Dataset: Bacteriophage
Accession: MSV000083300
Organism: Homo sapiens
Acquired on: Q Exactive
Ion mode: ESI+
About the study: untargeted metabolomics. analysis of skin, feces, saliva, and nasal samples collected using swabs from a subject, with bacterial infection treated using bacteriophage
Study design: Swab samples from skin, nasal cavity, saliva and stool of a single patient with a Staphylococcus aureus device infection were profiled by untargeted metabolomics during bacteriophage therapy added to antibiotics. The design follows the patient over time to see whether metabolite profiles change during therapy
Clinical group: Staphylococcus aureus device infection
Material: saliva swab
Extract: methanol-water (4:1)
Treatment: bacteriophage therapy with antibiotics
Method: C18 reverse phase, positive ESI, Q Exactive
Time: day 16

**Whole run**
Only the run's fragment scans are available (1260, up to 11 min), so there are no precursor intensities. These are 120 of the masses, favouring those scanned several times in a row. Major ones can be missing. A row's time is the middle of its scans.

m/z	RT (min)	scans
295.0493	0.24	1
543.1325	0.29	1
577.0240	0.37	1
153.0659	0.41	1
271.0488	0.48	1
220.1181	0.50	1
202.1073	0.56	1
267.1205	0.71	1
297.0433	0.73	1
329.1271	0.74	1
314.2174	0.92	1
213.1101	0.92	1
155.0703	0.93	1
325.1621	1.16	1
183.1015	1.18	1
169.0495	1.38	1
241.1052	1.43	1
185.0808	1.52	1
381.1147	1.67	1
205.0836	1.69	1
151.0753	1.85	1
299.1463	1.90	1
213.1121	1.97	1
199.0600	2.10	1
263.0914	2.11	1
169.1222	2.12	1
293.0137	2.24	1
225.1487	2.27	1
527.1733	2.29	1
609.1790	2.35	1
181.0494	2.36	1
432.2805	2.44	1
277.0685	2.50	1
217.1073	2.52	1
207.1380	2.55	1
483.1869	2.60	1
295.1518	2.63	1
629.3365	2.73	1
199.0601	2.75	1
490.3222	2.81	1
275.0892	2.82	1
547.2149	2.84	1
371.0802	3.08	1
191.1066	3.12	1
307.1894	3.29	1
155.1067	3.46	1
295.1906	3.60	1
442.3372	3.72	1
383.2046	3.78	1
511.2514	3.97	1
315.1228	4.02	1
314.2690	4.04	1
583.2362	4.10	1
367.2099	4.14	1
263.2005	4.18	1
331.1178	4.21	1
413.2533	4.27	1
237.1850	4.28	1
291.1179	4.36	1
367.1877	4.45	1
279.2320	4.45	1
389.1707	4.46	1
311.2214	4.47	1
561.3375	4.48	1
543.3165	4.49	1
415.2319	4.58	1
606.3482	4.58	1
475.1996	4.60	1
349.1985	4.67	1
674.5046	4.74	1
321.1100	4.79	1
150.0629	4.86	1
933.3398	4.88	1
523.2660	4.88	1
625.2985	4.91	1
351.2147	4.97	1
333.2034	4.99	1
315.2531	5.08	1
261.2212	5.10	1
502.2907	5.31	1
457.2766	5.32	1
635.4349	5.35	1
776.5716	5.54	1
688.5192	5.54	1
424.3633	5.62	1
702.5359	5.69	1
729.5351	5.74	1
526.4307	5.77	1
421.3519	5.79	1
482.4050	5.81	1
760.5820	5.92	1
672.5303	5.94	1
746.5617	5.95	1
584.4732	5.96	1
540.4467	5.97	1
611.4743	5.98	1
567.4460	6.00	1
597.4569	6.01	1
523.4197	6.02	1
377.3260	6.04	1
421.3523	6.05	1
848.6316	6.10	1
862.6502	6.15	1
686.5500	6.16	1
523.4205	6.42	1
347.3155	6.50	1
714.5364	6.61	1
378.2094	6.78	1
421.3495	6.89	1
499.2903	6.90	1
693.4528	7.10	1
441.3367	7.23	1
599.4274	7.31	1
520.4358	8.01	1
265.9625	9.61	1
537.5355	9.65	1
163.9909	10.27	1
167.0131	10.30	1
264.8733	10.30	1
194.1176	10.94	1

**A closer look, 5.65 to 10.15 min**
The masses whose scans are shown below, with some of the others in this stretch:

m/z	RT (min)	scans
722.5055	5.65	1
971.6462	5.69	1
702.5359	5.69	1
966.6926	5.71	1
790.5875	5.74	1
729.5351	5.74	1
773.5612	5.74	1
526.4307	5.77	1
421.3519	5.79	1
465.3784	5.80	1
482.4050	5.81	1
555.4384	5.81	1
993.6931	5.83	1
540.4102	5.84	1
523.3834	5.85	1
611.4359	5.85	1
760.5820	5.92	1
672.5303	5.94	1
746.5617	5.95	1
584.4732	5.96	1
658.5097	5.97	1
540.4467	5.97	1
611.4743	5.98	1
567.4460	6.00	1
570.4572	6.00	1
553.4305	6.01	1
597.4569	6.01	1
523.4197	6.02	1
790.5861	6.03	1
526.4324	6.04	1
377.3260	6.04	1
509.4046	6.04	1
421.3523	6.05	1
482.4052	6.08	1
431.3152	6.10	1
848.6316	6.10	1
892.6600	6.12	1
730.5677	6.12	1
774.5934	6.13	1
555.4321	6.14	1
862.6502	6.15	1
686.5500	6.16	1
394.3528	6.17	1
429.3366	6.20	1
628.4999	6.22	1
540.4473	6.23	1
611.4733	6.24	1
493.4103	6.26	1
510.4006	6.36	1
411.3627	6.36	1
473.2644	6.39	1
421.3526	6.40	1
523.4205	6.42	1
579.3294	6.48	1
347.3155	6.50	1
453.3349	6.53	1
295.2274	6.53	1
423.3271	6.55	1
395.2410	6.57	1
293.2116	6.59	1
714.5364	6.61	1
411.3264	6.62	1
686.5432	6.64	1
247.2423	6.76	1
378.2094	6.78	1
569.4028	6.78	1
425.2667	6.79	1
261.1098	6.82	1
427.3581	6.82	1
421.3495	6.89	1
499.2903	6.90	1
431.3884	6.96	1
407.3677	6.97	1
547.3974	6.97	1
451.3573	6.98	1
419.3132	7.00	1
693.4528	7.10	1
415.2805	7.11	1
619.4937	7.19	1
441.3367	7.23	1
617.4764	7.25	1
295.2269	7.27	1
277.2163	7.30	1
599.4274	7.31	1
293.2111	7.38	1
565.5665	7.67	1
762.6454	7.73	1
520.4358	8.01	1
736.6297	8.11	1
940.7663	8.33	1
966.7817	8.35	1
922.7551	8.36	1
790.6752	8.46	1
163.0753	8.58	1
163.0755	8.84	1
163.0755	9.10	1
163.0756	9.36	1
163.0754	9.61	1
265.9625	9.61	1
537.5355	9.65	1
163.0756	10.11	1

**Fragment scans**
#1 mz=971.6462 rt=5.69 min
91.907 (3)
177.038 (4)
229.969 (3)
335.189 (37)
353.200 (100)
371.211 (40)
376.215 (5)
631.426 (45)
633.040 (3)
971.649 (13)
Ion formula C47H96NaO18+; adduct and structure open. Another ion of the same compound would help confirm this. Some main peaks are unassigned, so the spectrum may be mixed.

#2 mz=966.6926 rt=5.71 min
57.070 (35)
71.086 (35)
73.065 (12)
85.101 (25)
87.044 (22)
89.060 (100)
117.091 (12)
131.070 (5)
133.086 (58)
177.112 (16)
[M+NH4]+ of C47H96O18; a weak lead is CCCCCCCCCCCCCOCCOCCOCCOCCOCCOCCOCCOCCOCCOCCOCCOCCOCCOCCOCCOCCOCCO or something close to it.
Peak assignments:
  m/z 57.070 C4H9+
  m/z 71.086 C5H11+
  m/z 73.065 C4H9O+
  m/z 85.101 C6H13+
  m/z 87.044 C4H7O2+
  m/z 89.060 C4H9O2+
  m/z 117.091 C6H13O2+
  m/z 131.070 C6H11O3+
  m/z 133.086 C6H13O3+
  m/z 177.112 C8H17O4+
Candidates for C47H96O18 [M+NH4]+, with the chance of each:
  CCCCCCCCCCCCCOCCOCCOCCOCCOCCOCCOCCOCCOCCOCCOCCOCCOCCOCCOCCOCCOCCO 28%
  CC(C)CCCCCCCCCCOCCOCCOCCOCCOCCOCCOCCOCCOCCOCCOCCOCCOCCOCCOCCOCCOCCO 15%
  other 57%

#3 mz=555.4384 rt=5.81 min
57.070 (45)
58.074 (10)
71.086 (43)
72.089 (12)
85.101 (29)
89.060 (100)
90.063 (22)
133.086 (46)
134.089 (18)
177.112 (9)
Tentative composition C29H61O9+. What was isolated is the M+2 isotope of that ion.

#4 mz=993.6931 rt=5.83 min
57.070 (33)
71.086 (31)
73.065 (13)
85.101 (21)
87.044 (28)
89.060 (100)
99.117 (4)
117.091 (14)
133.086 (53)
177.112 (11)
Tentative composition C49H101O19+.
Peak assignments:
  m/z 57.070 C4H9+
  m/z 71.086 C5H11+
  m/z 73.065 C4H9O+
  m/z 85.101 C6H13+
  m/z 87.044 C4H7O2+
  m/z 89.060 C4H9O2+
  m/z 99.117 C7H15+
  m/z 117.091 C6H13O2+
  m/z 133.086 C6H13O3+
  m/z 177.112 C8H17O4+

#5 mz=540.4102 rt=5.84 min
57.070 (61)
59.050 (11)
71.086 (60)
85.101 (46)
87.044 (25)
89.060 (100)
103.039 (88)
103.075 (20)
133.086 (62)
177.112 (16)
[M+NH4]+ of C27H54O9; a weak lead is CCCCCCCCCCCCCOCCOCCOCCOCCOCCOCCOCC(=O)O or something close to it. Likely class: Carboxylic acids and derivatives.
Peak assignments:
  m/z 57.070 C4H9+
  m/z 59.050 C3H7O+
  m/z 71.086 C5H11+
  m/z 85.101 C6H13+
  m/z 87.044 C4H7O2+
  m/z 89.060 C4H9O2+
  m/z 103.039 C4H7O3+
  m/z 103.075 C5H11O2+
  m/z 133.086 C6H13O3+
  m/z 177.112 C8H17O4+

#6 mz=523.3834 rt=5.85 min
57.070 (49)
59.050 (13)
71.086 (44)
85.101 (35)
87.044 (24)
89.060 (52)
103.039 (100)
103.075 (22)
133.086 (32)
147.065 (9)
Appears at about the same time as scan 5, and the two masses fit one molecule, C27H54O9, as [M+NH4]+ there and [M+H]+ here. That would make the ion C27H55O9+.
Peak assignments:
  m/z 57.070 C4H9+
  m/z 59.050 C3H7O+
  m/z 71.086 C5H11+
  m/z 85.101 C6H13+
  m/z 87.044 C4H7O2+
  m/z 89.060 C4H9O2+
  m/z 103.039 C4H7O3+
  m/z 103.075 C5H11O2+
  m/z 133.086 C6H13O3+
  m/z 147.065 C6H11O4+

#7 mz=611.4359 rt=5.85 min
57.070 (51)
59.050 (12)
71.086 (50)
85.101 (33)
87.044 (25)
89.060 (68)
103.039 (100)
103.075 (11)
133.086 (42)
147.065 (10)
[M+H]+ of C31H62O11; a weak lead is CCCCCCCCCCCCCOCCOCCOCCOCCOCCOCCOCCOCCOCC(=O)O or something close to it.
Peak assignments:
  m/z 57.070 C4H9+
  m/z 59.050 C3H7O+
  m/z 71.086 C5H11+
  m/z 85.101 C6H13+
  m/z 87.044 C4H7O2+
  m/z 89.060 C4H9O2+
  m/z 103.039 C4H7O3+
  m/z 103.075 C5H11O2+
  m/z 133.086 C6H13O3+
  m/z 147.065 C6H11O4+

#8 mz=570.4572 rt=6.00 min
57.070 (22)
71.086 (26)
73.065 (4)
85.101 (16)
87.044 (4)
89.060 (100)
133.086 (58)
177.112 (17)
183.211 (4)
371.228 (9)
[M+NH4]+ of C29H60O9; a weak lead is CCCCCCCCCCCCCOCCOCCOCCOCCOCCOCCOCCOCCO or something close to it. Likely class: Organooxygen compounds.
Peak assignments:
  m/z 57.070 C4H9+
  m/z 71.086 C5H11+
  m/z 73.065 C4H9O+
  m/z 85.101 C6H13+
  m/z 87.044 C4H7O2+
  m/z 89.060 C4H9O2+
  m/z 133.086 C6H13O3+
  m/z 177.112 C8H17O4+
  m/z 183.211 C13H27+
  m/z 371.228 C16H35O9+
Candidates for C29H60O9 [M+NH4]+, with the chance of each:
  CCCCCCCCCCCCCOCCOCCOCCOCCOCCOCCOCCOCCO 41%
  CC(C)CCCCCCCCCCOCCOCCOCCOCCOCCOCCOCCOCCO 10%
  other 49%

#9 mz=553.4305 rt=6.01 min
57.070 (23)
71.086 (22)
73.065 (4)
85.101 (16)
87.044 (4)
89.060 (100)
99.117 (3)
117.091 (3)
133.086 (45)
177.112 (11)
Appears at about the same time as scan 8, and together they fit one molecule, C29H60O9, as [M+NH4]+ there and [M+H]+ here. The ion is then C29H61O9+.
Peak assignments:
  m/z 57.070 C4H9+
  m/z 71.086 C5H11+
  m/z 85.101 C6H13+
  m/z 87.044 C4H7O2+
  m/z 89.060 C4H9O2+
  m/z 133.086 C6H13O3+
  m/z 177.112 C8H17O4+

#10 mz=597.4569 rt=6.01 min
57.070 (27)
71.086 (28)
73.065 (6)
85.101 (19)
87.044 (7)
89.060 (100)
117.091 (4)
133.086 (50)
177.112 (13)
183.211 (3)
Ion formula C31H65O10+; adduct and structure open. Likely class: Organooxygen compounds.
Peak assignments:
  m/z 57.070 C4H9+
  m/z 71.086 C5H11+
  m/z 73.065 C4H9O+
  m/z 85.101 C6H13+
  m/z 87.044 C4H7O2+
  m/z 89.060 C4H9O2+
  m/z 117.091 C6H13O2+
  m/z 133.086 C6H13O3+
  m/z 177.112 C8H17O4+

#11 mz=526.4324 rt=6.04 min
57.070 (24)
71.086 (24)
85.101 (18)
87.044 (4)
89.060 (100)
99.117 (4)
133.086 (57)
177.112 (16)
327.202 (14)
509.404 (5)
[M+NH4]+ of C27H56O8; a weak lead is CCCCCCCCCCCCCOCCOCCOCCOCCOCCOCCOCCO or something close to it. Likely class: Organooxygen compounds.
Peak assignments:
  m/z 57.070 C4H9+
  m/z 71.086 C5H11+
  m/z 85.101 C6H13+
  m/z 327.202 C14H31O8+
  m/z 509.404 C27H57O8+ loss of NH3

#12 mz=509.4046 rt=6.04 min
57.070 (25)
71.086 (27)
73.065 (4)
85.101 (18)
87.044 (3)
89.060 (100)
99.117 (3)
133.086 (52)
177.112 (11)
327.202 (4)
Elutes with scan 11, and the two masses fit one molecule, C27H56O8, as [M+NH4]+ there and [M+H]+ here. The ion is then C27H57O8+.
Peak assignments:
  m/z 57.070 C4H9+
  m/z 71.086 C5H11+
  m/z 85.101 C6H13+

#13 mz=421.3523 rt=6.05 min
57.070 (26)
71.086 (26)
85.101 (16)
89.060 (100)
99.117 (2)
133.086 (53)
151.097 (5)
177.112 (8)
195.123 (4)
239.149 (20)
C23H49O6+; most likely C23H48O6 as [M+H]+. No structure assigned. Likely class: Organooxygen compounds.
Peak assignments:
  m/z 57.070 C4H9+
  m/z 71.086 C5H11+
  m/z 85.101 C6H13+
  m/z 151.097 C6H15O4+
  m/z 239.149 C10H23O6+
Candidates for C23H48O6 [M+H]+, with the chance of each:
  2-[2-[2-[2-(2-tridecoxyethoxy)ethoxy]ethoxy]ethoxy]ethanol, CCCCCCCCCCCCCOCCOCCOCCOCCOCCO 48%
  other 52%

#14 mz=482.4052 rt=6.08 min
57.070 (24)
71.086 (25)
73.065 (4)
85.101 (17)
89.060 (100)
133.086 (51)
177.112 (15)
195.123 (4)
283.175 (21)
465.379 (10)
C25H56NO7+; most likely C25H52O7 as [M+NH4]+. No structure assigned. Likely class: Organooxygen compounds.
Peak assignments:
  m/z 57.070 C4H9+
  m/z 71.086 C5H11+
  m/z 85.101 C6H13+
  m/z 283.175 C12H27O7+
  m/z 465.379 C25H53O7+ loss of NH3

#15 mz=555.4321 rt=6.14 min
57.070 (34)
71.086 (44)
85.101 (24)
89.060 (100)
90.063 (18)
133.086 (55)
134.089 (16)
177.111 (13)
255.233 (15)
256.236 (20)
Fragments with one fitting formula: 133.086 C6H13O3+, 89.060 C4H9O2+, 85.101 C6H13+, 71.086 C5H11+, 57.070 C4H9+. Often a marker: 133.086 (polyethylene glycol unit), 89.060 (polyethylene glycol unit); isomers are possible. Formula: undetermined. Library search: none.

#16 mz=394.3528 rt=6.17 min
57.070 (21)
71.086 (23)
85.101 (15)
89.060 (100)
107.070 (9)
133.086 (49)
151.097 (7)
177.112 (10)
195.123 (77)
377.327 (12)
C21H48NO5+; most likely C21H44O5 as [M+NH4]+. No structure assigned. Likely class: Organooxygen compounds.
Peak assignments:
  m/z 57.070 C4H9+
  m/z 71.086 C5H11+
  m/z 85.101 C6H13+
  m/z 107.070 C4H11O3+
  m/z 151.097 C6H15O4+
  m/z 195.123 C8H19O5+
  m/z 377.327 C21H45O5+ loss of NH3

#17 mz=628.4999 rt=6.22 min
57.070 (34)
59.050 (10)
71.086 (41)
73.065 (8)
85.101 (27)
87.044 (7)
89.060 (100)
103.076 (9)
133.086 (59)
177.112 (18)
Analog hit: Polidocanol | CCCCCCCCCCCCOCCOCCOCCOCCOCCOCCOCCOCCOCCO | [M+NH4]+ | delta +28.0313 | +C2H4. Ion C32H70NO10+, neutral C32H66O10. Probably C2H4 more (chain two carbons longer, or two methyls); the site is not known.
Peak assignments:
  m/z 57.070 C4H9+
  m/z 71.086 C5H11+
  m/z 73.065 C4H9O+
  m/z 85.101 C6H13+
  m/z 87.044 C4H7O2+
  m/z 89.060 C4H9O2+
  m/z 133.086 C6H13O3+
  m/z 177.112 C8H17O4+

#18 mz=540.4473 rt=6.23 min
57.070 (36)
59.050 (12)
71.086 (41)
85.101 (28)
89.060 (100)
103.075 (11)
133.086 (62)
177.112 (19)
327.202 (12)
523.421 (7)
C28H62NO8+; most likely C28H58O8 as [M+NH4]+. No structure assigned. Likely class: Organooxygen compounds.
Peak assignments:
  m/z 57.070 C4H9+
  m/z 59.050 C3H7O+
  m/z 71.086 C5H11+
  m/z 85.101 C6H13+
  m/z 103.075 C5H11O2+
  m/z 327.202 C14H31O8+
  m/z 523.421 C28H59O8+ loss of NH3
Candidates for C28H58O8 [M+NH4]+, with the chance of each:
  CCCCCCCCCCCCCCOCCOCCOCCOCCOCCOCCOCCO 48%
  other 52%

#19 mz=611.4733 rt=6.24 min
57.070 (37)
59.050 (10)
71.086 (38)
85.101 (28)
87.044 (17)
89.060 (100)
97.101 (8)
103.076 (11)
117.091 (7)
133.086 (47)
Comes out with scan 17, and the two masses fit one molecule, C32H66O10, as [M+NH4]+ there and [M+H]+ here. [M+H]+ of C32H66O10; a weak lead is CCCCCCCCCCCCCCOCCOCCOCCOCCOCCOCCOCCOCCOCCO or something close to it.
Peak assignments:
  m/z 57.070 C4H9+
  m/z 59.050 C3H7O+
  m/z 71.086 C5H11+
  m/z 85.101 C6H13+
  m/z 87.044 C4H7O2+
  m/z 89.060 C4H9O2+
  m/z 97.101 C7H13+
  m/z 103.076 C5H11O2+
  m/z 117.091 C6H13O2+
  m/z 133.086 C6H13O3+

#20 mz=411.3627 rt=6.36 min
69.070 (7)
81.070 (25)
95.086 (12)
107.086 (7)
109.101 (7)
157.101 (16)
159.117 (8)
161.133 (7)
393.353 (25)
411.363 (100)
Ion formula C29H47O+; adduct and structure open. Likely class: Steroids and steroid derivatives.
Peak assignments:
  m/z 69.070 C5H9+
  m/z 81.070 C6H9+
  m/z 95.086 C7H11+
  m/z 107.086 C8H11+
  m/z 109.101 C8H13+
  m/z 157.101 C12H13+
  m/z 159.117 C12H15+
  m/z 161.133 C12H17+
  m/z 393.353 C29H45+ loss of H2O
  m/z 411.363 C29H47O+ (precursor)

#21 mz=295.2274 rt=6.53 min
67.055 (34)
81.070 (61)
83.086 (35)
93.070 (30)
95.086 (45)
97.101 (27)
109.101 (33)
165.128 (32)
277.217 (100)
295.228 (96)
Ion formula C18H31O3+; adduct and structure open.
Peak assignments:
  m/z 67.055 C5H7+
  m/z 81.070 C6H9+
  m/z 83.086 C6H11+
  m/z 93.070 C7H9+
  m/z 95.086 C7H11+
  m/z 97.101 C7H13+
  m/z 109.101 C8H13+
  m/z 165.128 C11H17O+
  m/z 277.217 C18H29O2+ loss of H2O
  m/z 295.228 C18H31O3+ (precursor)

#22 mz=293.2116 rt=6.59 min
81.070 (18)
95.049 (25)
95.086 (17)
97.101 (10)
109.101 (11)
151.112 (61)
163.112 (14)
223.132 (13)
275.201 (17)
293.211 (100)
Ion formula C18H29O3+; adduct and structure open.
Peak assignments:
  m/z 81.070 C6H9+
  m/z 95.049 C6H7O+
  m/z 95.086 C7H11+
  m/z 97.101 C7H13+
  m/z 109.101 C8H13+
  m/z 151.112 C10H15O+
  m/z 163.112 C11H15O+
  m/z 223.132 C13H19O3+ loss of C5H10
  m/z 275.201 C18H27O2+ loss of H2O
  m/z 293.211 C18H29O3+ (precursor)

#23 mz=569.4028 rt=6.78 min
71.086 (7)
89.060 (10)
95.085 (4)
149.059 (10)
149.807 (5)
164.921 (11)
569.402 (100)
Tentative composition C30H58NaO8+. Another ion of the same compound would help confirm this.
Peak assignments:
  m/z 71.086 C5H11+
  m/z 95.085 C7H11+
  m/z 149.059 C9H9O2+
  m/z 569.402 C30H58NaO8+ (precursor)

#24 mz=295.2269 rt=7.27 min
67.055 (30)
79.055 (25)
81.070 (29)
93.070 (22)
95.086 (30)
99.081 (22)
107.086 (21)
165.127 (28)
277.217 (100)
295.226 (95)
Ion formula C18H31O3+; adduct and structure open.
Peak assignments:
  m/z 67.055 C5H7+
  m/z 79.055 C6H7+
  m/z 81.070 C6H9+
  m/z 93.070 C7H9+
  m/z 95.086 C7H11+
  m/z 99.081 C6H11O+
  m/z 107.086 C8H11+
  m/z 165.127 C11H17O+
  m/z 277.217 C18H29O2+ loss of H2O
  m/z 295.226 C18H31O3+ (precursor)

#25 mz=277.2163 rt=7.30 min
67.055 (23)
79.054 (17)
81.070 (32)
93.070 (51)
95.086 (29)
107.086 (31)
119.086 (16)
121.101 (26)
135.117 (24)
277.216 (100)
Ion formula C18H29O2+; adduct and structure open.
Peak assignments:
  m/z 67.055 C5H7+
  m/z 79.054 C6H7+
  m/z 81.070 C6H9+
  m/z 93.070 C7H9+
  m/z 95.086 C7H11+
  m/z 107.086 C8H11+
  m/z 119.086 C9H11+
  m/z 121.101 C9H13+
  m/z 135.117 C10H15+
  m/z 277.216 C18H29O2+ (precursor)

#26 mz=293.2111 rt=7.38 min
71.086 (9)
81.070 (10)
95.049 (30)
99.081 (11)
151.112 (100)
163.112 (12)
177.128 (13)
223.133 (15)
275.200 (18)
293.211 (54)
Ion formula C18H29O3+; adduct and structure open.
Peak assignments:
  m/z 71.086 C5H11+
  m/z 81.070 C6H9+
  m/z 95.049 C6H7O+
  m/z 99.081 C6H11O+
  m/z 151.112 C10H15O+
  m/z 163.112 C11H15O+
  m/z 177.128 C12H17O+
  m/z 223.133 C13H19O3+ loss of C5H10
  m/z 275.200 C18H27O2+ loss of H2O
  m/z 293.211 C18H29O3+ (precursor)

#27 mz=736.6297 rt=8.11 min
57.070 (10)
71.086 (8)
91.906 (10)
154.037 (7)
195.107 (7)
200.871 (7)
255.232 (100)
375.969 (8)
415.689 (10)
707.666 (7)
Fragments with one fitting formula: 71.086 C5H11+, 57.070 C4H9+. Formula: undetermined. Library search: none.

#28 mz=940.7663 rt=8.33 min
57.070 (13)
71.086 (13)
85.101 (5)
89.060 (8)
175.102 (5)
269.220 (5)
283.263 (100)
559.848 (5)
Fragments with one fitting formula: 89.060 C4H9O2+, 85.101 C6H13+, 71.086 C5H11+, 57.070 C4H9+. Formula: undetermined. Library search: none.

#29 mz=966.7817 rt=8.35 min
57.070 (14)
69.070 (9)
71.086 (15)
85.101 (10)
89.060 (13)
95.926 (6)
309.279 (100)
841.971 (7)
Fragments with one fitting formula: 89.060 C4H9O2+, 85.101 C6H13+, 71.086 C5H11+, 69.070 C5H9+, 57.070 C4H9+. Formula: undetermined. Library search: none.

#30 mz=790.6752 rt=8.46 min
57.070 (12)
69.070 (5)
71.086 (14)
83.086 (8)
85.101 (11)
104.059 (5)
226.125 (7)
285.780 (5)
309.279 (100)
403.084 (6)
Fragments with one fitting formula: 85.101 C6H13+, 83.086 C6H11+, 71.086 C5H11+, 69.070 C5H9+, 57.070 C4H9+. Formula: undetermined. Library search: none.

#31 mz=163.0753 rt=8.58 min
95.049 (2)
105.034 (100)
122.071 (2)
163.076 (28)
C10H11O2+; most likely C10H10O2 as [M+H]+. No structure assigned.
Peak assignments:
  m/z 105.034 C7H5O+ loss of C3H6O
  m/z 163.076 C10H11O2+ (precursor)
Candidates for C10H10O2 [M+H]+, with the chance of each:
  Allyl benzoate, C=CCOC(=O)c1ccccc1 37%
  Benzoylacetone, CC(=O)CC(=O)c1ccccc1 18%
  1-(7-methoxycyclohepta-1,3,4,6-tetraen-1-yl)ethanone, COC1=CC=C=CC=C1C(C)=O 14%
  other 31%

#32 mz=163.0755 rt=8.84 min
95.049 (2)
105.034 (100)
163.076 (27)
C10H11O2+; most likely C10H10O2 as [M+H]+. No structure assigned.
Peak assignments:
  m/z 105.034 C7H5O+ loss of C3H6O
  m/z 163.076 C10H11O2+ (precursor)
Candidates for C10H10O2 [M+H]+, with the chance of each:
  Allyl benzoate, C=CCOC(=O)c1ccccc1 36%
  Benzoylacetone, CC(=O)CC(=O)c1ccccc1 21%
  1-(7-methoxycyclohepta-1,3,4,6-tetraen-1-yl)ethanone, COC1=CC=C=CC=C1C(C)=O 14%
  other 29%

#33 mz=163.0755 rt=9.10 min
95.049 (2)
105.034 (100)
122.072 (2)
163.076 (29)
C10H11O2+; most likely C10H10O2 as [M+H]+. No structure assigned.
Peak assignments:
  m/z 105.034 C7H5O+ loss of C3H6O
  m/z 163.076 C10H11O2+ (precursor)
Candidates for C10H10O2 [M+H]+, with the chance of each:
  Allyl benzoate, C=CCOC(=O)c1ccccc1 37%
  Benzoylacetone, CC(=O)CC(=O)c1ccccc1 20%
  1-(7-methoxycyclohepta-1,3,4,6-tetraen-1-yl)ethanone, COC1=CC=C=CC=C1C(C)=O 13%
  other 30%

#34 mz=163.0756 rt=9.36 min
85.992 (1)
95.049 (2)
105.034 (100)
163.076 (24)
C10H11O2+; most likely C10H10O2 as [M+H]+. No structure assigned.
Peak assignments:
  m/z 105.034 C7H5O+ loss of C3H6O
  m/z 163.076 C10H11O2+ (precursor)
Candidates for C10H10O2 [M+H]+, with the chance of each:
  Allyl benzoate, C=CCOC(=O)c1ccccc1 37%
  Benzoylacetone, CC(=O)CC(=O)c1ccccc1 20%
  1-(7-methoxycyclohepta-1,3,4,6-tetraen-1-yl)ethanone, COC1=CC=C=CC=C1C(C)=O 11%
  other 32%

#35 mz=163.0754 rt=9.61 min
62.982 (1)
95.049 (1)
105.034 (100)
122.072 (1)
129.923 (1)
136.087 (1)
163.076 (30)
C10H11O2+; most likely C10H10O2 as [M+H]+. No structure assigned.
Peak assignments:
  m/z 105.034 C7H5O+ loss of C3H6O
  m/z 163.076 C10H11O2+ (precursor)
Candidates for C10H10O2 [M+H]+, with the chance of each:
  Benzoylacetone, CC(=O)CC(=O)c1ccccc1 44%
  Allyl benzoate, C=CCOC(=O)c1ccccc1 14%
  1-(7-methoxycyclohepta-1,3,4,6-tetraen-1-yl)ethanone, COC1=CC=C=CC=C1C(C)=O 5%
  other 37%

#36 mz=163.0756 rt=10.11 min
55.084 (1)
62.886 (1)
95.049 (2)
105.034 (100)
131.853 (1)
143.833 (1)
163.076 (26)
C10H11O2+; most likely C10H10O2 as [M+H]+. No structure assigned.
Peak assignments:
  m/z 105.034 C7H5O+ loss of C3H6O
  m/z 163.076 C10H11O2+ (precursor)
Candidates for C10H10O2 [M+H]+, with the chance of each:
  Benzoylacetone, CC(=O)CC(=O)c1ccccc1 44%
  Allyl benzoate, C=CCOC(=O)c1ccccc1 12%
  1-(7-methoxycyclohepta-1,3,4,6-tetraen-1-yl)ethanone, COC1=CC=C=CC=C1C(C)=O 4%
  other 40%

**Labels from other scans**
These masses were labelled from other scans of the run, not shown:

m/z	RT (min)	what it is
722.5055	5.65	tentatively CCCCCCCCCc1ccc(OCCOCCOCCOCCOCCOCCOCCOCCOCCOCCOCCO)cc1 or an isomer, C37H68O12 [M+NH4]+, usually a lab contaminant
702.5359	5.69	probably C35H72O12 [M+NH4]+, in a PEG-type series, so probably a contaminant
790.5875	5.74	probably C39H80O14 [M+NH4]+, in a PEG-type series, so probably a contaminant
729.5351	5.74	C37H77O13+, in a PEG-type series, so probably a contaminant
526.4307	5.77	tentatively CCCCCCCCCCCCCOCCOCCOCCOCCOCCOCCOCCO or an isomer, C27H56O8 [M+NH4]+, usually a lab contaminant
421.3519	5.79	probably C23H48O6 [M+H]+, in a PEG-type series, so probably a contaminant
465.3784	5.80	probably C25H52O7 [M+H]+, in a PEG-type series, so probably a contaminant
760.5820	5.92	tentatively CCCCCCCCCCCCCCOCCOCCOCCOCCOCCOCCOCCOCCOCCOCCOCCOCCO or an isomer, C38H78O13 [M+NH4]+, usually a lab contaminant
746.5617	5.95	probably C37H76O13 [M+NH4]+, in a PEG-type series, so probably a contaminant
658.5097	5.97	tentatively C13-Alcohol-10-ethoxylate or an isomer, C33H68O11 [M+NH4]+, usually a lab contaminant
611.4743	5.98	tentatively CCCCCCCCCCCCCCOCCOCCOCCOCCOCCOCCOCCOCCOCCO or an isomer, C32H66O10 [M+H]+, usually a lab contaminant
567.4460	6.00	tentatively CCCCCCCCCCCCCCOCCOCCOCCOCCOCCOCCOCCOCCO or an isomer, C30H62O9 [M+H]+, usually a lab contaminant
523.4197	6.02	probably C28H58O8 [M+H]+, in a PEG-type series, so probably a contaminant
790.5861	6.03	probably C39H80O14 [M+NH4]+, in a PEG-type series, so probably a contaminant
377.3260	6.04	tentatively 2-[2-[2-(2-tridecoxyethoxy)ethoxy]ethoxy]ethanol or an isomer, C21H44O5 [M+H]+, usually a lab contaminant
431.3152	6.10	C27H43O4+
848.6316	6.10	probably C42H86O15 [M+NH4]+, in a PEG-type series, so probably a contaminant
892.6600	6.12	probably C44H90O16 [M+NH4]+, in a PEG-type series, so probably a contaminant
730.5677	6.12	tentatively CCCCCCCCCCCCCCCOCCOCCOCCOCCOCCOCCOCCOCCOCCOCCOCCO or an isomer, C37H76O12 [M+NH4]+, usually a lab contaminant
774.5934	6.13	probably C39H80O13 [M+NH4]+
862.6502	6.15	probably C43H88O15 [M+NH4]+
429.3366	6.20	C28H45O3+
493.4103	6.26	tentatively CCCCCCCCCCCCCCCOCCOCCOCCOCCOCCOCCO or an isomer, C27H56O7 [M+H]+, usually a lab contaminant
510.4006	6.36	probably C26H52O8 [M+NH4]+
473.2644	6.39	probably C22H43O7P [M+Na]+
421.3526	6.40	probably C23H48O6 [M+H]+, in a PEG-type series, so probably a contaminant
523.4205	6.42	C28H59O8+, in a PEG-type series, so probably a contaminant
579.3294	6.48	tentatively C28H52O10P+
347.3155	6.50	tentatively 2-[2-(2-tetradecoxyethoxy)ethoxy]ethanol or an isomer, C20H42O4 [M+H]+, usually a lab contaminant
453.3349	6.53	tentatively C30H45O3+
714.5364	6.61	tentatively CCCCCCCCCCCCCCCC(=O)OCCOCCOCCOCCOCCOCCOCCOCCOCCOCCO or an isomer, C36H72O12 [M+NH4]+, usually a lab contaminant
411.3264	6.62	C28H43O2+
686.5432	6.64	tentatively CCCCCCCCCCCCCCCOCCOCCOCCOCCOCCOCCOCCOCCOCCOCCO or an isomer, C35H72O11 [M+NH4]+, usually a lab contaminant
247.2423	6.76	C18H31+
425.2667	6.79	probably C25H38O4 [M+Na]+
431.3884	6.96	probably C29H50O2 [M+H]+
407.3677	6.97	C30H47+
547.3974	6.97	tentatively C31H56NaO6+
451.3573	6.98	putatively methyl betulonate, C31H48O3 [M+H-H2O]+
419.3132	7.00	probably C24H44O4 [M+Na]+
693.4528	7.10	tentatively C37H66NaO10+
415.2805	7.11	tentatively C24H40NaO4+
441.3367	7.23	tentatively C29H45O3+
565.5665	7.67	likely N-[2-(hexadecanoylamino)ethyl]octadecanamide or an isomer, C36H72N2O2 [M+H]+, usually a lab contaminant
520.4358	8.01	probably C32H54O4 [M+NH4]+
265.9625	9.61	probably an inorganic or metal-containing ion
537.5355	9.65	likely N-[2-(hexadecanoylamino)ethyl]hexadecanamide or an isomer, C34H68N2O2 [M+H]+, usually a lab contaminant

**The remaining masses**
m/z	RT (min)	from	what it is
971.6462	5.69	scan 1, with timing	probably [M+Na]+ of the molecule that gives 966.6926 (C47H96O18), usually a lab contaminant
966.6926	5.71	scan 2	tentatively CCCCCCCCCCCCCOCCOCCOCCOCCOCCOCCOCCOCCOCCOCCOCCOCCOCCOCCOCCOCCOCCO or an isomer, C47H96O18 [M+NH4]+, usually a lab contaminant
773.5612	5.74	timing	probably [M+H]+ of the molecule that gives 790.5875 (C39H80O14), in a PEG-type series, so probably a contaminant
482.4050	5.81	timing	probably [M+NH4]+ of the molecule that gives 465.3784 (C25H52O7), in a PEG-type series, so probably a contaminant
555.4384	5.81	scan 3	perhaps an isotope peak of C29H61O9+
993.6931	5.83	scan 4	tentatively C49H101O19+, in a PEG-type series, so probably a contaminant
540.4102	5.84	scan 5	tentatively CCCCCCCCCCCCCOCCOCCOCCOCCOCCOCCOCC(=O)O or an isomer, C27H54O9 [M+NH4]+, usually a lab contaminant
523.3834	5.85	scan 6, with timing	probably [M+H]+ of the molecule that gives 540.4102 (tentatively CCCCCCCCCCCCCOCCOCCOCCOCCOCCOCCOCC(=O)O or an isomer), usually a lab contaminant
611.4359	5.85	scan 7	tentatively CCCCCCCCCCCCCOCCOCCOCCOCCOCCOCCOCCOCCOCC(=O)O or an isomer, C31H62O11 [M+H]+, usually a lab contaminant
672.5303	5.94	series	probably a PEG-type polymer or detergent, in a series 44.026 Da apart in neutral mass
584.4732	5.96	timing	probably [M+NH4]+ of the molecule that gives 567.4460 (tentatively CCCCCCCCCCCCCCOCCOCCOCCOCCOCCOCCOCCOCCO or an isomer), usually a lab contaminant
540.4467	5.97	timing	probably [M+NH4]+ of the molecule that gives 523.4197 (C28H58O8), in a PEG-type series, so probably a contaminant
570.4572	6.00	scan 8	tentatively CCCCCCCCCCCCCOCCOCCOCCOCCOCCOCCOCCOCCO or an isomer, C29H60O9 [M+NH4]+, usually a lab contaminant
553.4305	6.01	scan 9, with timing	probably [M+H]+ of the molecule that gives 570.4572 (tentatively CCCCCCCCCCCCCOCCOCCOCCOCCOCCOCCOCCOCCO or an isomer), usually a lab contaminant
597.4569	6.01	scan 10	C31H65O10+, in a PEG-type series, so probably a contaminant
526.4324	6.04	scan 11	tentatively CCCCCCCCCCCCCOCCOCCOCCOCCOCCOCCOCCO or an isomer, C27H56O8 [M+NH4]+, usually a lab contaminant
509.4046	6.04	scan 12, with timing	probably [M+H]+ of the molecule that gives 526.4324 (tentatively CCCCCCCCCCCCCOCCOCCOCCOCCOCCOCCOCCO or an isomer), usually a lab contaminant
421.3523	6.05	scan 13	probably C23H48O6 [M+H]+, in a PEG-type series, so probably a contaminant
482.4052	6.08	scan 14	probably C25H52O7 [M+NH4]+, in a PEG-type series, so probably a contaminant
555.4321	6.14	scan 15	not assigned
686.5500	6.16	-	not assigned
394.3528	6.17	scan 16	probably C21H44O5 [M+NH4]+, in a PEG-type series, so probably a contaminant
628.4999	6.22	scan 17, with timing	probably [M+NH4]+ of the molecule that gives 611.4733 (tentatively CCCCCCCCCCCCCCOCCOCCOCCOCCOCCOCCOCCOCCOCCO or an isomer), usually a lab contaminant
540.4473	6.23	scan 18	probably C28H58O8 [M+NH4]+, in a PEG-type series, so probably a contaminant
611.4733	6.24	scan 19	tentatively CCCCCCCCCCCCCCOCCOCCOCCOCCOCCOCCOCCOCCOCCO or an isomer, C32H66O10 [M+H]+, usually a lab contaminant
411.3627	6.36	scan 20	C29H47O+
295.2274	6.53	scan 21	C18H31O3+
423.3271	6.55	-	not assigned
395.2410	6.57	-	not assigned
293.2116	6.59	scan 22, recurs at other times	C18H29O3+ (perhaps background, or a peak's tail)
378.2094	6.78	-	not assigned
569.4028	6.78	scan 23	tentatively C30H58NaO8+
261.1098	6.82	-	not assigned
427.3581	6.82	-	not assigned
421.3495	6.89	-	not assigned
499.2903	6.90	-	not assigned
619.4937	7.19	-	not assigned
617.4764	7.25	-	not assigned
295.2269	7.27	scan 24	C18H31O3+
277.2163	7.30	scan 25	C18H29O2+
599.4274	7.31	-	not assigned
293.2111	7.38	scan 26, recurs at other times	C18H29O3+ (perhaps background, or a peak's tail)
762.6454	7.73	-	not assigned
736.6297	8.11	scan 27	not assigned
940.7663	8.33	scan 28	not assigned
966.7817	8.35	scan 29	not assigned
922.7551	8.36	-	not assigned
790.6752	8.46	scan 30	not assigned
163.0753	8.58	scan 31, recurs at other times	probably C10H10O2 [M+H]+ (perhaps background, or a peak's tail)
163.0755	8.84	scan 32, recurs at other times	probably C10H10O2 [M+H]+ (perhaps background, or a peak's tail)
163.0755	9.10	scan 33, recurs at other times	probably C10H10O2 [M+H]+ (perhaps background, or a peak's tail)
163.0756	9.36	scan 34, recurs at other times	probably C10H10O2 [M+H]+ (perhaps background, or a peak's tail)
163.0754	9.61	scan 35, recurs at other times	probably C10H10O2 [M+H]+ (perhaps background, or a peak's tail)
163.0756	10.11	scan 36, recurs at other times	probably C10H10O2 [M+H]+ (perhaps background, or a peak's tail)

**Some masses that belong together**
- At 5.71 min, 2 masses probably come from one molecule, tentatively CCCCCCCCCCCCCOCCOCCOCCOCCOCCOCCOCCOCCOCCOCCOCCOCCOCCOCCOCCOCCOCCO or an isomer (C47H96O18), usually a lab contaminant: 966.6926 [M+NH4]+ and 971.6462 [M+Na]+.
- At 5.74 min, 2 masses probably come from one molecule, C39H80O14, in a PEG-type series, so probably a contaminant: 790.5875 [M+NH4]+ and 773.5612 [M+H]+.
- At 5.80 min, 2 masses probably come from one molecule, C25H52O7, in a PEG-type series, so probably a contaminant: 465.3784 [M+H]+ and 482.4050 [M+NH4]+.
- At 5.84 min, 2 masses probably come from one molecule, tentatively CCCCCCCCCCCCCOCCOCCOCCOCCOCCOCCOCC(=O)O or an isomer (C27H54O9), usually a lab contaminant: 540.4102 [M+NH4]+ and 523.3834 [M+H]+.
- At 6.00 min, 2 masses probably come from one molecule, tentatively CCCCCCCCCCCCCCOCCOCCOCCOCCOCCOCCOCCOCCO or an isomer (C30H62O9), usually a lab contaminant: 567.4460 [M+H]+ and 584.4732 [M+NH4]+.
- At 6.00 min, 2 masses probably come from one molecule, tentatively CCCCCCCCCCCCCOCCOCCOCCOCCOCCOCCOCCOCCO or an isomer (C29H60O9), usually a lab contaminant: 570.4572 [M+NH4]+ and 553.4305 [M+H]+.
- At 6.02 min, 2 masses probably come from one molecule, C28H58O8, in a PEG-type series, so probably a contaminant: 523.4197 [M+H]+ and 540.4467 [M+NH4]+.
- At 6.04 min, 2 masses probably come from one molecule, tentatively CCCCCCCCCCCCCOCCOCCOCCOCCOCCOCCOCCO or an isomer (C27H56O8), usually a lab contaminant: 526.4324 [M+NH4]+ and 509.4046 [M+H]+.
- At 6.24 min, 2 masses probably come from one molecule, tentatively CCCCCCCCCCCCCCOCCOCCOCCOCCOCCOCCOCCOCCOCCO or an isomer (C32H66O10), usually a lab contaminant: 611.4733 [M+H]+ and 628.4999 [M+NH4]+.